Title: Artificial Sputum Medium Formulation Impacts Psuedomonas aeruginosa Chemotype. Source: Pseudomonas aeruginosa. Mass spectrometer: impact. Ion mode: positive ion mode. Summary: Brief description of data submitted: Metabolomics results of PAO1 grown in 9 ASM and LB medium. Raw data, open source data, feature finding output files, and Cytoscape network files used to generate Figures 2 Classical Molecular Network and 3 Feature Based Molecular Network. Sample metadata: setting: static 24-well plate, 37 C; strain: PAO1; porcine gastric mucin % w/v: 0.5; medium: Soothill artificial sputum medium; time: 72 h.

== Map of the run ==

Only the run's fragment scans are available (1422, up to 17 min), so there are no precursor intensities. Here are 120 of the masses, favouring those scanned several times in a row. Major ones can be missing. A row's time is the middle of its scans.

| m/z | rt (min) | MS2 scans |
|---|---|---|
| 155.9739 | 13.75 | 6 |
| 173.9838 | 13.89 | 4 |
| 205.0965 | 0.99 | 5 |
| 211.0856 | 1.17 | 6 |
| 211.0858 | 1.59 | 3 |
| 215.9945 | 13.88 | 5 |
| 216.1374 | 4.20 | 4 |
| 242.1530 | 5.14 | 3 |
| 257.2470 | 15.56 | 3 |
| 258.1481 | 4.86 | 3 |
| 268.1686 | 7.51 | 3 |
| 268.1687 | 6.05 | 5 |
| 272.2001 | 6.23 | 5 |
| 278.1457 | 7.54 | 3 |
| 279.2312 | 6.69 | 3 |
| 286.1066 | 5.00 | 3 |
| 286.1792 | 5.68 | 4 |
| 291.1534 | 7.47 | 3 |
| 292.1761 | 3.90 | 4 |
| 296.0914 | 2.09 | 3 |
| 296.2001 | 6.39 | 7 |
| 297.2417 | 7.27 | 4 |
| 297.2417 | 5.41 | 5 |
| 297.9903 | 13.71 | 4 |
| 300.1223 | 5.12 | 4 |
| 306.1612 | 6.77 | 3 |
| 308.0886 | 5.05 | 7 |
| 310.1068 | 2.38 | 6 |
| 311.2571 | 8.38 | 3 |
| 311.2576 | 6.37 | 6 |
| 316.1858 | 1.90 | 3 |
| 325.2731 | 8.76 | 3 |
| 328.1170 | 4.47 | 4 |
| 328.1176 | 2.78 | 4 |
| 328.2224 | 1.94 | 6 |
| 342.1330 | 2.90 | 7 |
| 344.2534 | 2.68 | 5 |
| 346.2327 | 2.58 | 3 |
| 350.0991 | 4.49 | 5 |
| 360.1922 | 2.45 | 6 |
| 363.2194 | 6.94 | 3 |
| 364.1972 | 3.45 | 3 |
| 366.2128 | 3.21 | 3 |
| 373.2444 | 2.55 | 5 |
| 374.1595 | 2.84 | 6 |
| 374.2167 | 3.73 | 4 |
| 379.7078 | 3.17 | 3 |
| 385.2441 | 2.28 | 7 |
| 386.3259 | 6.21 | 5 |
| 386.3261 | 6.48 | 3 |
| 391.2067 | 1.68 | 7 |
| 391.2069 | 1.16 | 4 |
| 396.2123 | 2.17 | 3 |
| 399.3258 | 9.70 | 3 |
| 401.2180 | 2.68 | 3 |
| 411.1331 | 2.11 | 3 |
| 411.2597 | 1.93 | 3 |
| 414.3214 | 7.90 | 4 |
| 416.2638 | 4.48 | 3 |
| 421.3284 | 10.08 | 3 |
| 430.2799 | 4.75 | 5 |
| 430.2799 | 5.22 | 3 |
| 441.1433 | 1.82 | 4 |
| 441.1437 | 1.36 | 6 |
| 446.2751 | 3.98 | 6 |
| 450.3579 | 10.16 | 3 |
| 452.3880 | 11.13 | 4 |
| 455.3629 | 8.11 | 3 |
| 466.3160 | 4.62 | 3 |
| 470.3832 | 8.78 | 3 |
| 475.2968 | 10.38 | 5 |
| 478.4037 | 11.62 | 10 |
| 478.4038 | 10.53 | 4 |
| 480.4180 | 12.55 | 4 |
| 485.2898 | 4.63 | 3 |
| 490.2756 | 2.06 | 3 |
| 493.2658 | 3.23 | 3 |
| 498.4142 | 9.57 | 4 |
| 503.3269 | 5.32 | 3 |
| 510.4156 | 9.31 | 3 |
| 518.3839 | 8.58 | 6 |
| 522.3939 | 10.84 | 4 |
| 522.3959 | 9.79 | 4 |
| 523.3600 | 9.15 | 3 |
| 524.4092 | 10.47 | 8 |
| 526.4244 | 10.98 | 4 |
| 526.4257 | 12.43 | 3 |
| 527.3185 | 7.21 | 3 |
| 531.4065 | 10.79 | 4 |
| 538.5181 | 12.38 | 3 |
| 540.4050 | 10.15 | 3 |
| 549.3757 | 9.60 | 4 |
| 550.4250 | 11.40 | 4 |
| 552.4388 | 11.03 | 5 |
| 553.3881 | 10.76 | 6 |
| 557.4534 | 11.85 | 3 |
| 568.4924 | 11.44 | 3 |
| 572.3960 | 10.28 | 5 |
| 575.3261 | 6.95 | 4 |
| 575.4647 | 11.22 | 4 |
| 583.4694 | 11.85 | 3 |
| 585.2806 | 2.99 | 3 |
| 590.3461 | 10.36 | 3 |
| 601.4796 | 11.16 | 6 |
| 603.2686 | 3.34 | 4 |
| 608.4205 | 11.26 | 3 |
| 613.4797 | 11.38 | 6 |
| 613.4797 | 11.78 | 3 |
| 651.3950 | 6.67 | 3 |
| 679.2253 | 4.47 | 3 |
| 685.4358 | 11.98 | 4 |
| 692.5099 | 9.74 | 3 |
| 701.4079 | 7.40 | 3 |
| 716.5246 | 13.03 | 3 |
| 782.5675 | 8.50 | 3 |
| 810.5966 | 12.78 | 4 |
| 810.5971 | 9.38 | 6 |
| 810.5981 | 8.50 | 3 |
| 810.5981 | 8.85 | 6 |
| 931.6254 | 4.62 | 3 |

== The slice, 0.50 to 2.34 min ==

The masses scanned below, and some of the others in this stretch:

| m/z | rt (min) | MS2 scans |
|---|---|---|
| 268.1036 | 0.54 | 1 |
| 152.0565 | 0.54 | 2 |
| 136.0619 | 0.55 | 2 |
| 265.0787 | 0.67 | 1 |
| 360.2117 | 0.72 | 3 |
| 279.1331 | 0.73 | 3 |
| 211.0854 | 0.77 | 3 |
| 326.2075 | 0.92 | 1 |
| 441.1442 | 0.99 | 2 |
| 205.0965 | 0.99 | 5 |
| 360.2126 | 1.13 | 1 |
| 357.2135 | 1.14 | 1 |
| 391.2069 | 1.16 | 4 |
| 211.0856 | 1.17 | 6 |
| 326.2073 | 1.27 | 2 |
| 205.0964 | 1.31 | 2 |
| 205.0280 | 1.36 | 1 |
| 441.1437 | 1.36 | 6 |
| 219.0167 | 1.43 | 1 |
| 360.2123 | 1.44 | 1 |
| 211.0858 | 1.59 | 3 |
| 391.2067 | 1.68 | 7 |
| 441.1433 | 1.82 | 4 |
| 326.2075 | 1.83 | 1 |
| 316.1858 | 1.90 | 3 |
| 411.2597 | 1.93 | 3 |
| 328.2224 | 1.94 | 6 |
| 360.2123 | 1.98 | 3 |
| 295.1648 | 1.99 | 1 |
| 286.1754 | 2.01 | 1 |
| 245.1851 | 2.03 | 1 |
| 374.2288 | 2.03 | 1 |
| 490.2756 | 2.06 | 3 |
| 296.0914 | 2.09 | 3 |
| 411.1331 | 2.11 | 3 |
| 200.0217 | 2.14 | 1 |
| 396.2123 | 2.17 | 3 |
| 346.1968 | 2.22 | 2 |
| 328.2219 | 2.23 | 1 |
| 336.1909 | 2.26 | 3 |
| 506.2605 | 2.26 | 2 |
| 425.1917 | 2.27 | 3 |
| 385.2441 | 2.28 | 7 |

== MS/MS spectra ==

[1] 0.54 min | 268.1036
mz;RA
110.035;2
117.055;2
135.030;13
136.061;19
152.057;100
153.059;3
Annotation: [M+H]+ of C10H13N5O4; best candidate, uncertain: 2'-Deoxyguanosine, N=c1nc(O)c2ncn(C3CC(O)C(CO)O3)c2[nH]1. Likely class: Purine nucleosides.
Candidates for C10H13N5O4 [M+H]+, with the chance of each: 2'-Deoxyguanosine, N=c1nc(O)c2ncn(C3CC(O)C(CO)O3)c2[nH]1 (0.58) | something else (0.42)
Assigned peaks: 152.057 C5H6N5O+ (C5H8O3 lost) | 136.061 C5H6N5+ (C5H8O4 lost) | 135.030 C5H3N4O+ (C5H11NO3 lost)

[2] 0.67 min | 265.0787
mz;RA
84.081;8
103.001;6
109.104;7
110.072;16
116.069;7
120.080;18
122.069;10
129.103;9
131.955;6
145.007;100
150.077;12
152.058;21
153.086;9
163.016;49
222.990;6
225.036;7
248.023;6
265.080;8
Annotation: Composition C10H14N2NaO5+; not identified further. This ion alone may not settle the call. Much of the strong signal is not assigned to this ion.

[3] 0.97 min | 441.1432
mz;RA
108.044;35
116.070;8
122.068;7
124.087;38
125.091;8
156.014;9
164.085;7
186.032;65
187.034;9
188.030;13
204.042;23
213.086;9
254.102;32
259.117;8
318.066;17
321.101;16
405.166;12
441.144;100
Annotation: [M+H]+ of C18H24N4O7S; best candidate, uncertain: Cc1cc(C)nc(NS(=O)(=O)c2ccc(NC3OC(CO)C(O)C(O)C3O)cc2)n1.
Candidates for C18H24N4O7S [M+H]+, with the chance of each: Cc1cc(C)nc(NS(=O)(=O)c2ccc(NC3OC(CO)C(O)C(O)C3O)cc2)n1 (0.67) | something else (0.33)
Assigned peaks: 441.144 C18H25N4O7S+ (precursor) | 318.066 C15H14N2O4S+• | 254.102 C12H16NO5+ (C6H9N3O2S lost) | 213.086 C9H13N2O4+ | 188.030 C5H6N3O5+ | 186.032 C6H8N3O2S+ | 164.085 C5H14N3OS+ | 156.014 C2H6NO7+ | 124.087 C6H10N3+ | 116.070 C5H10NO2+ | 108.044 C6H6NO+

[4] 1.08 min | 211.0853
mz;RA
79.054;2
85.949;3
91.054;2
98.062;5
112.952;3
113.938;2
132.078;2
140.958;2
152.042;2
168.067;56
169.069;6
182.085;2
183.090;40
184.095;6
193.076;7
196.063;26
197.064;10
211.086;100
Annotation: Level 2: Pyocyanin | C13H10N2O | [M+H]+ | Cn1c2cccc(=O)c-2nc2ccccc21.
Assigned peaks: 211.086 C13H11N2O+ (precursor) | 196.063 C12H8N2O+• | 193.076 C13H9N2+ (H2O lost) | 183.090 C12H11N2+ (CO lost)

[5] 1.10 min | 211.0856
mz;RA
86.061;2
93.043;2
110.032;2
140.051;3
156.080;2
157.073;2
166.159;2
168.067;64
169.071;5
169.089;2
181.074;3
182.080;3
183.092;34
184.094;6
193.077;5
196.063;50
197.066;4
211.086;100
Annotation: [M+H]+, C13H10N2O, Cn1c2cccc(=O)c-2nc2ccccc21, Pyocyanin [level 2].
Assigned peaks: 211.086 C13H11N2O+ (precursor) | 196.063 C12H8N2O+• | 183.092 C12H11N2+ (CO lost) | 168.067 C11H8N2+•

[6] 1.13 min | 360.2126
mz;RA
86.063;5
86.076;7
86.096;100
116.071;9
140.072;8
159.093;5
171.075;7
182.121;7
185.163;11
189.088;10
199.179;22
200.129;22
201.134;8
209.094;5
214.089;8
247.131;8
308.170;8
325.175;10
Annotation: Ion formula probably C16H30N3O6+.
Candidates for C16H29N3O6 [M+H]+, with the chance of each: Leu-Leu-Asp, CC(C)CC(N)C(=O)NC(CC(C)C)C(=O)NC(CC(=O)O)C(=O)O (0.16) | Leu-Asp-Leu, CC(C)CC(N)C(=O)NC(CC(=O)O)C(=O)NC(CC(C)C)C(=O)O (0.10) | Leu-Ile-Asp, CCC(C)C(NC(=O)C(N)CC(C)C)C(=O)NC(CC(=O)O)C(=O)O (0.06) | Ile-Ile-Asp, CCC(C)C(N)C(=O)NC(C(=O)NC(CC(=O)O)C(=O)O)C(C)CC (0.06) | Leu-Asp-Ile, CCC(C)C(NC(=O)C(CC(=O)O)NC(=O)C(N)CC(C)C)C(=O)O (0.04) | something else (0.58)
Assigned peaks: 325.175 C16H25N2O5+ (H2O + NH3 lost) | 200.129 C10H18NO3+ (C6H12N2O3 lost) | 199.179 C11H23N2O+ (C5H7NO5 lost) | 189.088 C10H11N3O+• | 116.071 C5H10NO2+ | 86.096 C5H12N+

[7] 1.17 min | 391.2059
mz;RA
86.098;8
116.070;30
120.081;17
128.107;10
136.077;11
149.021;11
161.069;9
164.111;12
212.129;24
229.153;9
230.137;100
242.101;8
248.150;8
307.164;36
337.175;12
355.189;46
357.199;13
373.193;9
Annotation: C17H31N2O8+; most likely C17H30N2O8 as [M+H]+. No structure assigned.
Candidates for C17H30N2O8 [M+H]+, with the chance of each: CC(C)CC(NCC(=O)C(O)C(O)C(O)CO)C(=O)N1CCCC1C(=O)O (in silico) (0.17) | CCC(C)C(NCC(=O)C(O)C(O)C(O)CO)C(=O)N1CCCC1C(=O)O (in silico) (0.03) | something else (0.80)
Assigned peaks: 337.175 C17H25N2O5+ (3 H2O lost) | 307.164 C16H23N2O4+ | 248.150 C11H22NO5+ (C6H9NO3 lost) | 242.101 C11H16NO5+ (C6H15NO3 lost) | 230.137 C11H20NO4+ (C6H11NO4 lost) | 229.153 C11H21N2O3+ (C6H10O5 lost) | 212.129 C11H18NO3+ (C6H13NO5 lost) | 128.107 C7H14NO+ | 120.081 C8H10N+ | 116.070 C5H10NO2+

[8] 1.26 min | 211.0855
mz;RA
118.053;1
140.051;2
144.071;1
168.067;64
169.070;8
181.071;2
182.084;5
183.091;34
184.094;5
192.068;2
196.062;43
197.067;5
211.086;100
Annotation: [M+H]+ of Pyocyanin (C13H10N2O); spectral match. c1cc2n(C)c3ccccc3nc-2c(=O)c1.
Assigned peaks: 211.086 C13H11N2O+ (precursor) | 196.062 C12H8N2O+• | 183.091 C12H11N2+ (CO lost) | 168.067 C11H8N2+•

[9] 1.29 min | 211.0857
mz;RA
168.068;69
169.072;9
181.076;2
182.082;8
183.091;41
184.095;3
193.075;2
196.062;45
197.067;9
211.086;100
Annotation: Putatively Pyocyanin (C13H10N2O, [M+H]+): Cn1c2cccc(=O)c-2nc2ccccc21.
Assigned peaks: 211.086 C13H11N2O+ (precursor) | 196.062 C12H8N2O+• | 193.075 C13H9N2+ (H2O lost) | 183.091 C12H11N2+ (CO lost) | 181.076 C12H9N2+ (CH2O lost) | 168.068 C11H8N2+•

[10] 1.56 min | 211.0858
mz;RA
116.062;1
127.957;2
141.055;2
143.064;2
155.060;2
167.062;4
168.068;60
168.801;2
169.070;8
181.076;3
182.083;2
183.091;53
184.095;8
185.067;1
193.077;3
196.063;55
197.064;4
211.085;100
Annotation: Level 2: Pyocyanin | C13H10N2O | [M+H]+ | Cn1c2cccc(=O)c-2nc2ccccc21.
Assigned peaks: 211.085 C13H11N2O+ (precursor) | 196.063 C12H8N2O+• | 183.091 C12H11N2+ (CO lost) | 181.076 C12H9N2+ (CH2O lost) | 168.068 C11H8N2+•

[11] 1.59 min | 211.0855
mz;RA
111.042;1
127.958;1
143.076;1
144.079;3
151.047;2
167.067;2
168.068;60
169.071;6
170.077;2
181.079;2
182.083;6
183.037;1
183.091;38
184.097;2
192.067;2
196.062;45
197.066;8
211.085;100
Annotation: Pyocyanin, C13H10N2O, [M+H]+, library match (level 2). SMILES Cn1c2cccc(=O)c-2nc2ccccc21 A positional isomer or stereoisomer could give the same spectrum.
Assigned peaks: 211.085 C13H11N2O+ (precursor) | 196.062 C12H8N2O+• | 183.091 C12H11N2+ (CO lost) | 182.083 C12H10N2+• | 168.068 C11H8N2+•

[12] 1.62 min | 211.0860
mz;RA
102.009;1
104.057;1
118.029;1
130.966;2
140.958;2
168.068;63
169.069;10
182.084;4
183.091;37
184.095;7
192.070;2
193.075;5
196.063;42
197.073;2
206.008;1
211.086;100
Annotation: Putatively Pyocyanin (C13H10N2O, [M+H]+): Cn1c2cccc(=O)c-2nc2ccccc21.
Assigned peaks: 211.086 C13H11N2O+ (precursor) | 196.063 C12H8N2O+• | 193.075 C13H9N2+ (H2O lost) | 183.091 C12H11N2+ (CO lost) | 168.068 C11H8N2+•

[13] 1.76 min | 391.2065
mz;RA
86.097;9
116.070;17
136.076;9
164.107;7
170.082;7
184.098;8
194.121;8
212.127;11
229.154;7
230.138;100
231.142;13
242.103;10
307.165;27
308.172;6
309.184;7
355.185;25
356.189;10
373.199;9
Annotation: C17H31N2O8+; most likely C17H30N2O8 as [M+H]+. No structure assigned. Likely class: Carboxylic acids and derivatives.
Candidates for C17H30N2O8 [M+H]+, with the chance of each: CC(C)CC(NCC(=O)C(O)C(O)C(O)CO)C(=O)N1CCCC1C(=O)O (in silico) (0.17) | CCC(C)C(NCC(=O)C(O)C(O)C(O)CO)C(=O)N1CCCC1C(=O)O (in silico) (0.03) | something else (0.80)
Assigned peaks: 355.185 C17H27N2O6+ (2 H2O lost) | 307.165 C16H23N2O4+ | 242.103 C11H16NO5+ (C6H15NO3 lost) | 230.138 C11H20NO4+ (C6H11NO4 lost) | 229.154 C11H21N2O3+ (C6H10O5 lost) | 212.127 C11H18NO3+ (C6H13NO5 lost) | 164.107 C10H14NO+ | 136.076 C8H10NO+ | 116.070 C5H10NO2+ | 86.097 C5H12N+

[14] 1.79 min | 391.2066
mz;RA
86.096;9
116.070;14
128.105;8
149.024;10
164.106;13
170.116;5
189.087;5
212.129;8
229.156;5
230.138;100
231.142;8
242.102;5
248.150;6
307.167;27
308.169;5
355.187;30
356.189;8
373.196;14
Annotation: C17H31N2O8+; most likely C17H30N2O8 as [M+H]+. No structure assigned. Likely class: Carboxylic acids and derivatives.
Candidates for C17H30N2O8 [M+H]+, with the chance of each: CC(C)CC(NCC(=O)C(O)C(O)C(O)CO)C(=O)N1CCCC1C(=O)O (in silico) (0.17) | CCC(C)C(NCC(=O)C(O)C(O)C(O)CO)C(=O)N1CCCC1C(=O)O (in silico) (0.03) | something else (0.80)
Assigned peaks: 373.196 C17H29N2O7+ (H2O lost) | 355.187 C17H27N2O6+ (2 H2O lost) | 242.102 C11H16NO5+ (C6H15NO3 lost) | 230.138 C11H20NO4+ (C6H11NO4 lost) | 212.129 C11H18NO3+ (C6H13NO5 lost) | 189.087 C7H13N2O4+ | 164.106 C10H14NO+ | 149.024 C8H5O3+ | 116.070 C5H10NO2+ | 86.096 C5H12N+

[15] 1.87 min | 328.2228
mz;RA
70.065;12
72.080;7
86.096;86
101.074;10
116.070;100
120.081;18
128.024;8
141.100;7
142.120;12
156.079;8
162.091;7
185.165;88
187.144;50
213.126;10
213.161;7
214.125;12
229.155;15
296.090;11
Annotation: C16H30N3O4+; most likely C16H29N3O4 as [M+H]+. No structure assigned.
Candidates for C16H29N3O4 [M+H]+, with the chance of each: Ile-Val-Pro, CCC(C)C(N)C(=O)NC(C(=O)N1CCCC1C(=O)O)C(C)C (0.06) | Val-Leu-Pro, CC(C)CC(NC(=O)C(N)C(C)C)C(=O)N1CCCC1C(=O)O (0.06) | Leu-Val-Pro, CC(C)CC(N)C(=O)NC(C(=O)N1CCCC1C(=O)O)C(C)C (0.05) | Val-Ile-Pro, CCC(C)C(NC(=O)C(N)C(C)C)C(=O)N1CCCC1C(=O)O (0.04) | something else (0.79)
Assigned peaks: 229.155 C11H21N2O3+ (C5H9NO lost) | 213.126 C13H15N3+• | 187.144 C9H19N2O2+ (C7H11NO2 lost) | 185.165 C10H21N2O+ (C6H9NO3 lost) | 162.091 C10H12NO+ | 120.081 C8H10N+ | 116.070 C5H10NO2+ | 86.096 C5H12N+ | 72.080 C4H10N+ | 70.065 C4H8N+

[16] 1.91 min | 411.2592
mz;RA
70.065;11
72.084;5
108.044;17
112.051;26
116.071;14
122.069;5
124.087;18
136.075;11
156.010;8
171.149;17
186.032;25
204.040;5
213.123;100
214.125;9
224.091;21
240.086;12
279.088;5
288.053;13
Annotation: [M+H]+ of C20H34N4O5; a weak lead is CC(C)C(N)C(=O)NC(C(=O)N1CCCC1C(=O)N1CCCC1C(=O)O)C(C)C or something close to it.
Assigned peaks: 240.086 C11H14NO5+ (C9H21N3 lost) | 224.091 C11H14NO4+ (C9H21N3O lost) | 213.123 C10H17N2O3+ (C10H18N2O2 lost) | 204.040 C9H6N3O3+ | 171.149 C9H19N2O+ | 136.075 C8H10NO+ | 124.087 C6H10N3+ | 116.071 C5H10NO2+ | 112.051 C4H6N3O+ | 108.044 C6H6NO+ | 70.065 C4H8N+

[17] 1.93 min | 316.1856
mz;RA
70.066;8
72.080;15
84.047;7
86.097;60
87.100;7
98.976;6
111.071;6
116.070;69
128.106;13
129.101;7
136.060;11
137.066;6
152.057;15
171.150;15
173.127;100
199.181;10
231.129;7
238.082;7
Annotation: C14H26N3O5+; most likely C14H25N3O5 as [M+H]+. No structure assigned.
Candidates for C14H25N3O5 [M+H]+, with the chance of each: Ser-Ile-Pro, CCC(C)C(NC(=O)C(N)CO)C(=O)N1CCCC1C(=O)O (0.16) | Ser-Leu-Pro, CC(C)CC(NC(=O)C(N)CO)C(=O)N1CCCC1C(=O)O (0.13) | Thr-Val-Pro, CC(C)C(NC(=O)C(N)C(C)O)C(=O)N1CCCC1C(=O)O (0.13) | Leu-Ser-Pro, CC(C)CC(N)C(=O)NC(CO)C(=O)N1CCCC1C(=O)O (0.09) | Ile-Ser-Pro, CCC(C)C(N)C(=O)NC(CO)C(=O)N1CCCC1C(=O)O (0.08) | something else (0.41)
Assigned peaks: 199.181 C11H23N2O+ (C3H3NO4 lost) | 173.127 C8H17N2O2+ (C6H9NO3 lost) | 171.150 C9H19N2O+ (C5H7NO4 lost) | 152.057 C7H8N2O2+• | 136.060 C4H10NO4+ (C10H16N2O lost) | 129.101 C6H13N2O+ (C8H13NO4 lost) | 128.106 C7H14NO+ (C7H12N2O4 lost) | 116.070 C5H10NO2+ | 72.080 C4H10N+

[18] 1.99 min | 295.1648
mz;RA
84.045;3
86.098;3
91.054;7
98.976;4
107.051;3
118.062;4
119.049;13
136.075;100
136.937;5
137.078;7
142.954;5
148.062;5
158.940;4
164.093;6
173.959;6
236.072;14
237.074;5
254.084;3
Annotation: [M+H]+ of C15H22N2O4; a weak lead is H-Tyr-Leu-OH, CC(C)CC(NC(=O)C(N)Cc1ccc(O)cc1)C(=O)O or something close to it. Likely class: Carboxylic acids and derivatives.
Assigned peaks: 136.075 C8H10NO+ (C7H13NO3 lost) | 119.049 C8H7O+ (C7H16N2O3 lost) | 91.054 C7H7+

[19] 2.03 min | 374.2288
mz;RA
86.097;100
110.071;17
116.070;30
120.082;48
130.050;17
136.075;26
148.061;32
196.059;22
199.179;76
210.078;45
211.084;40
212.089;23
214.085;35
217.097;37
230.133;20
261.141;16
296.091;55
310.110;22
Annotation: Ion formula probably C17H32N3O6+. This scan alone may not settle the call.
Candidates for C17H31N3O6 [M+H]+, with the chance of each: Leu-Leu-Glu, CC(C)CC(N)C(=O)NC(CC(C)C)C(=O)NC(CCC(=O)O)C(=O)O (0.14) | Ile-Ile-Glu, CCC(C)C(N)C(=O)NC(C(=O)NC(CCC(=O)O)C(=O)O)C(C)CC (0.08) | Ile-Leu-Glu, CCC(C)C(N)C(=O)NC(CC(C)C)C(=O)NC(CCC(=O)O)C(=O)O (0.04) | Leu-Ile-Glu, CCC(C)C(NC(=O)C(N)CC(C)C)C(=O)NC(CCC(=O)O)C(=O)O (0.03) | something else (0.71)
Assigned peaks: 211.084 C10H13NO4+• | 199.179 C11H23N2O+ (C6H9NO5 lost) | 196.059 C9H10NO4+ | 148.061 C5H10NO4+ | 136.075 C8H10NO+ | 130.050 C5H8NO3+ | 116.070 C5H10NO2+ | 110.071 C5H8N3+ | 86.097 C5H12N+

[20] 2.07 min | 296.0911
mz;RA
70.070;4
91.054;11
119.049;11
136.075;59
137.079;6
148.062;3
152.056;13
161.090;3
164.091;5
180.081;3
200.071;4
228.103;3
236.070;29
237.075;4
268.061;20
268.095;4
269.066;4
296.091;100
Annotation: Reads as metal adduct ion.

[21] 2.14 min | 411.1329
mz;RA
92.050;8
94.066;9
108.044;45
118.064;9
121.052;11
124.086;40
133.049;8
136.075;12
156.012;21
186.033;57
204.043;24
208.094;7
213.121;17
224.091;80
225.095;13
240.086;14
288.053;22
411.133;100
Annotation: C17H23N4O6S+; most likely C17H22N4O6S as [M+H]+. No structure assigned.
Candidates for C17H22N4O6S [M+H]+, with the chance of each: Cc1cc(C)nc(NS(=O)(=O)c2ccc(NC3OCC(O)C(O)C3O)cc2)n1 (in silico) (0.17) | something else (0.83)
Assigned peaks: 411.133 C17H23N4O6S+ (precursor) | 288.053 C11H14NO6S+ (C6H9N3 lost) | 240.086 C11H14NO5+ (C6H9N3OS lost) | 224.091 C11H14NO4+ (C6H9N3O2S lost) | 156.012 C6H6NO2S+ | 136.075 C8H10NO+ | 133.049 C5H9O4+ | 124.086 C6H10N3+ | 121.052 C7H7NO+• | 118.064 C8H8N+ | 108.044 C6H6NO+ | 92.050 C6H6N+

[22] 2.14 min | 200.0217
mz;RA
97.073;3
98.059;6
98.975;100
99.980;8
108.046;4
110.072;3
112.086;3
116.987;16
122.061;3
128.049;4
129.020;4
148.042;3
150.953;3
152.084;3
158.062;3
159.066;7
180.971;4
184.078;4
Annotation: Probably not a sample metabolite as such: calcium adduct ion, CaC6H10NO4+.

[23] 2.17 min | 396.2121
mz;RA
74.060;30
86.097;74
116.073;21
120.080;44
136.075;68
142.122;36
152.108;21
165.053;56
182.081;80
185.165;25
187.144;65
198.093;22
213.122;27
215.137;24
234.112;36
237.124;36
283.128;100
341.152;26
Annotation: [M+H]+ of C19H29N3O6; a weak lead is Thr-Leu-Tyr, CC(C)CC(NC(=O)C(N)C(C)O)C(=O)NC(Cc1ccc(O)cc1)C(=O)O or something close to it. Likely class: Polypeptides.
Assigned peaks: 283.128 C13H19N2O5+ (C6H11NO lost) | 234.112 C13H16NO3+ (C6H14N2O3 lost) | 213.122 C10H17N2O3+ (C9H13NO3 lost) | 187.144 C9H19N2O2+ | 185.165 C10H21N2O+ | 182.081 C9H12NO3+ | 165.053 C9H9O3+ | 142.122 C8H16NO+ | 136.075 C8H10NO+ | 120.080 C8H10N+ | 74.060 C3H8NO+

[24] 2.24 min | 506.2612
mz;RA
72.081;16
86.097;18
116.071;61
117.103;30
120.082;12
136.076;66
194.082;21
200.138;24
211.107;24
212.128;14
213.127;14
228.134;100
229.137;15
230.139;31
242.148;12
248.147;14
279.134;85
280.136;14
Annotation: C24H36N5O7+; most likely C24H35N5O7 as [M+H]+. No structure assigned.
Candidates for C24H35N5O7 [M+H]+, with the chance of each: CC(C)C(N)C(=O)NC(CCC(N)=O)C(=O)NC(Cc1ccc(O)cc1)C(=O)N1CCCC1C(=O)O (in silico) (0.22) | something else (0.78)
Assigned peaks: 279.134 C14H19N2O4+ | 242.148 C11H20N3O3+ | 228.134 C10H18N3O3+ | 213.127 C15H17O+ | 212.128 C11H18NO3+ | 211.107 C10H15N2O3+ | 200.138 C9H18N3O2+ | 136.076 C8H10NO+ | 117.103 C5H13N2O+ | 116.071 C5H10NO2+ | 86.097 C5H12N+ | 72.081 C4H10N+

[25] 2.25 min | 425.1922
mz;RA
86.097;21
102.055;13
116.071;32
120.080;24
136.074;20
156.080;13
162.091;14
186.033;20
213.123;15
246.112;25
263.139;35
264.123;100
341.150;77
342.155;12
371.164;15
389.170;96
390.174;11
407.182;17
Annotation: C20H29N2O8+; most likely C20H28N2O8 as [M+H]+. No structure assigned.
Candidates for C20H28N2O8 [M+H]+, with the chance of each: O=C(CNC(Cc1ccccc1)C(=O)N1CCCC1C(=O)O)C(O)C(O)C(O)CO (in silico) (0.19) | O=C(O)C1CCCN1C(=O)C(Cc1ccccc1)NCC1(O)OC(CO)C(O)C1O (in silico) (0.04) | something else (0.77)
Assigned peaks: 407.182 C20H27N2O7+ (H2O lost) | 389.170 C20H25N2O6+ (2 H2O lost) | 341.150 C19H21N2O4+ | 264.123 C14H18NO4+ (C6H11NO4 lost) | 263.139 C14H19N2O3+ (C6H10O5 lost) | 246.112 C14H16NO3+ (C6H13NO5 lost) | 213.123 C10H17N2O3+ | 162.091 C10H12NO+ | 156.080 C11H10N+ | 136.074 C8H10NO+ | 120.080 C8H10N+ | 116.071 C5H10NO2+ | 102.055 C4H8NO2+ | 86.097 C5H12N+

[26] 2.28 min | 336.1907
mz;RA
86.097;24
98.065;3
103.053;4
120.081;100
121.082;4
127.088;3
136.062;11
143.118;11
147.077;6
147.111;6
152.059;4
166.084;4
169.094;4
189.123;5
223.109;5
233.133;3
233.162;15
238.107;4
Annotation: C17H26N3O4+; most likely C17H25N3O4 as [M+H]+. No structure assigned. Likely class: Carboxylic acids and derivatives.
Candidates for C17H25N3O4 [M+H]+, with the chance of each: Leu-Phe-Gly, CC(C)CC(N)C(=O)NC(Cc1ccccc1)C(=O)NCC(=O)O (0.10) | Gly-Leu-Phe, CC(C)CC(NC(=O)CN)C(=O)NC(Cc1ccccc1)C(=O)O (0.09) | Leu-Gly-Phe, CC(C)CC(N)C(=O)NCC(=O)NC(Cc1ccccc1)C(=O)O (0.08) | Phe-Ile-Gly, CCC(C)C(NC(=O)C(N)Cc1ccccc1)C(=O)NCC(=O)O (0.05) | Ile-Gly-Phe, CCC(C)C(N)C(=O)NCC(=O)NC(Cc1ccccc1)C(=O)O (0.04) | something else (0.64)
Assigned peaks: 189.123 C8H17N2O3+ (C9H9NO lost) | 147.077 C5H11N2O3+ (C12H15NO lost) | 143.118 C7H15N2O+ (C10H11NO3 lost) | 136.062 C7H8N2O+• | 120.081 C8H10N+ | 86.097 C5H12N+

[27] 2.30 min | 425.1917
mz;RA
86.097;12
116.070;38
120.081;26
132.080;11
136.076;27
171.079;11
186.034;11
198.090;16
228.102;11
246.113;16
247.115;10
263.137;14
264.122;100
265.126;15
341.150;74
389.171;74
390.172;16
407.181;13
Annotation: C20H29N2O8+; most likely C20H28N2O8 as [M+H]+. No structure assigned.
Candidates for C20H28N2O8 [M+H]+, with the chance of each: O=C(CNC(Cc1ccccc1)C(=O)N1CCCC1C(=O)O)C(O)C(O)C(O)CO (in silico) (0.19) | O=C(O)C1CCCN1C(=O)C(Cc1ccccc1)NCC1(O)OC(CO)C(O)C1O (in silico) (0.04) | something else (0.77)
Assigned peaks: 407.181 C20H27N2O7+ (H2O lost) | 389.171 C20H25N2O6+ (2 H2O lost) | 341.150 C19H21N2O4+ | 264.122 C14H18NO4+ (C6H11NO4 lost) | 263.137 C14H19N2O3+ (C6H10O5 lost) | 246.113 C14H16NO3+ (C6H13NO5 lost) | 228.102 C14H14NO2+ (C6H15NO6 lost) | 198.090 C13H12NO+ | 136.076 C8H10NO+ | 132.080 C9H10N+ | 120.081 C8H10N+ | 116.070 C5H10NO2+ | 86.097 C5H12N+

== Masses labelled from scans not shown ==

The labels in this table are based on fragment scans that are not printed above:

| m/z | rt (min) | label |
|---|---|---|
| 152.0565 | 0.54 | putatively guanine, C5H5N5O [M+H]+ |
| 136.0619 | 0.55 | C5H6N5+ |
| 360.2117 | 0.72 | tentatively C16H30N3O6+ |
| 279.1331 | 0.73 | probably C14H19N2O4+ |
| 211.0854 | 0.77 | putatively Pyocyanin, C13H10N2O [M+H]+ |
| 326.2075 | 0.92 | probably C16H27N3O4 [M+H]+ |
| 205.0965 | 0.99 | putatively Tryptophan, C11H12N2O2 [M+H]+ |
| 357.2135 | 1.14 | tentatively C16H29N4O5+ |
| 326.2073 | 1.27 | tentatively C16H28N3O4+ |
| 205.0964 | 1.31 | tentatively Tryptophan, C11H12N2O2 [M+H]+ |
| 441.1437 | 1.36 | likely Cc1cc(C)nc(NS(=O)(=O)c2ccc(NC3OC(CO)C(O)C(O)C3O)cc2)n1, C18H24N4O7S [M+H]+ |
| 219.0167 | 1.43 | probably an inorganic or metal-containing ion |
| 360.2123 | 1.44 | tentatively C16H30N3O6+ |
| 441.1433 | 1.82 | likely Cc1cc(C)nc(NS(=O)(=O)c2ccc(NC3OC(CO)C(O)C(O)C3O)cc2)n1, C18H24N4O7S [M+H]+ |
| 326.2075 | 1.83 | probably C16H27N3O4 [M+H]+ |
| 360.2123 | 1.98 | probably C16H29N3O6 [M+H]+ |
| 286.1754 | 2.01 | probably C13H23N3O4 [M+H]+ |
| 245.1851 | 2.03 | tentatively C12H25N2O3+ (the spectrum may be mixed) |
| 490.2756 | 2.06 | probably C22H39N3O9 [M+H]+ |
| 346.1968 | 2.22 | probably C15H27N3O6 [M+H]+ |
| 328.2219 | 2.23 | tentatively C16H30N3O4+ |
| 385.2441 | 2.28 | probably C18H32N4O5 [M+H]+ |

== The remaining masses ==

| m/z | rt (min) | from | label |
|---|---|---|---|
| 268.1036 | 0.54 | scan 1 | tentatively 2'-Deoxyguanosine, C10H13N5O4 [M+H]+ |
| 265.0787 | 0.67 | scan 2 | probably C10H14N2NaO5+ (the spectrum may be mixed) |
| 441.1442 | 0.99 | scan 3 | tentatively Cc1cc(C)nc(NS(=O)(=O)c2ccc(NC3OC(CO)C(O)C(O)C3O)cc2)n1, C18H24N4O7S [M+H]+ |
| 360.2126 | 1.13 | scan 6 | tentatively C16H30N3O6+ |
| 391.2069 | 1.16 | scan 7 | probably C17H30N2O8 [M+H]+ |
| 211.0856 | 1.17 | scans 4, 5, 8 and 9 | putatively Pyocyanin, C13H10N2O [M+H]+ |
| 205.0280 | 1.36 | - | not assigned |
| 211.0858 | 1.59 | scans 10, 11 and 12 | putatively Pyocyanin, C13H10N2O [M+H]+ |
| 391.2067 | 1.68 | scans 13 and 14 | probably C17H30N2O8 [M+H]+ |
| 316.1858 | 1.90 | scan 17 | probably C14H25N3O5 [M+H]+ |
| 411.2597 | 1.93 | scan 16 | tentatively CC(C)C(N)C(=O)NC(C(=O)N1CCCC1C(=O)N1CCCC1C(=O)O)C(C)C or an isomer, C20H34N4O5 [M+H]+ |
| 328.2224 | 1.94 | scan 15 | probably C16H29N3O4 [M+H]+ |
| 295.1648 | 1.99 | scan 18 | tentatively H-Tyr-Leu-OH or an isomer, C15H22N2O4 [M+H]+ |
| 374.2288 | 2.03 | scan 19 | tentatively C17H32N3O6+ |
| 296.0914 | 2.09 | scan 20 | probably a metal adduct ion |
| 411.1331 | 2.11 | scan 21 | probably C17H22N4O6S [M+H]+ |
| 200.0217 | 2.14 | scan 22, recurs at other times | probably a calcium adduct ion (perhaps background, or a peak's tail) |
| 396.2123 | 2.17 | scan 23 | tentatively Thr-Leu-Tyr or an isomer, C19H29N3O6 [M+H]+ |
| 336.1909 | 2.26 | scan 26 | probably C17H25N3O4 [M+H]+ |
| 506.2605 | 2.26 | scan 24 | probably C24H35N5O7 [M+H]+ |
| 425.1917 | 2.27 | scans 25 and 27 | probably C20H28N2O8 [M+H]+ |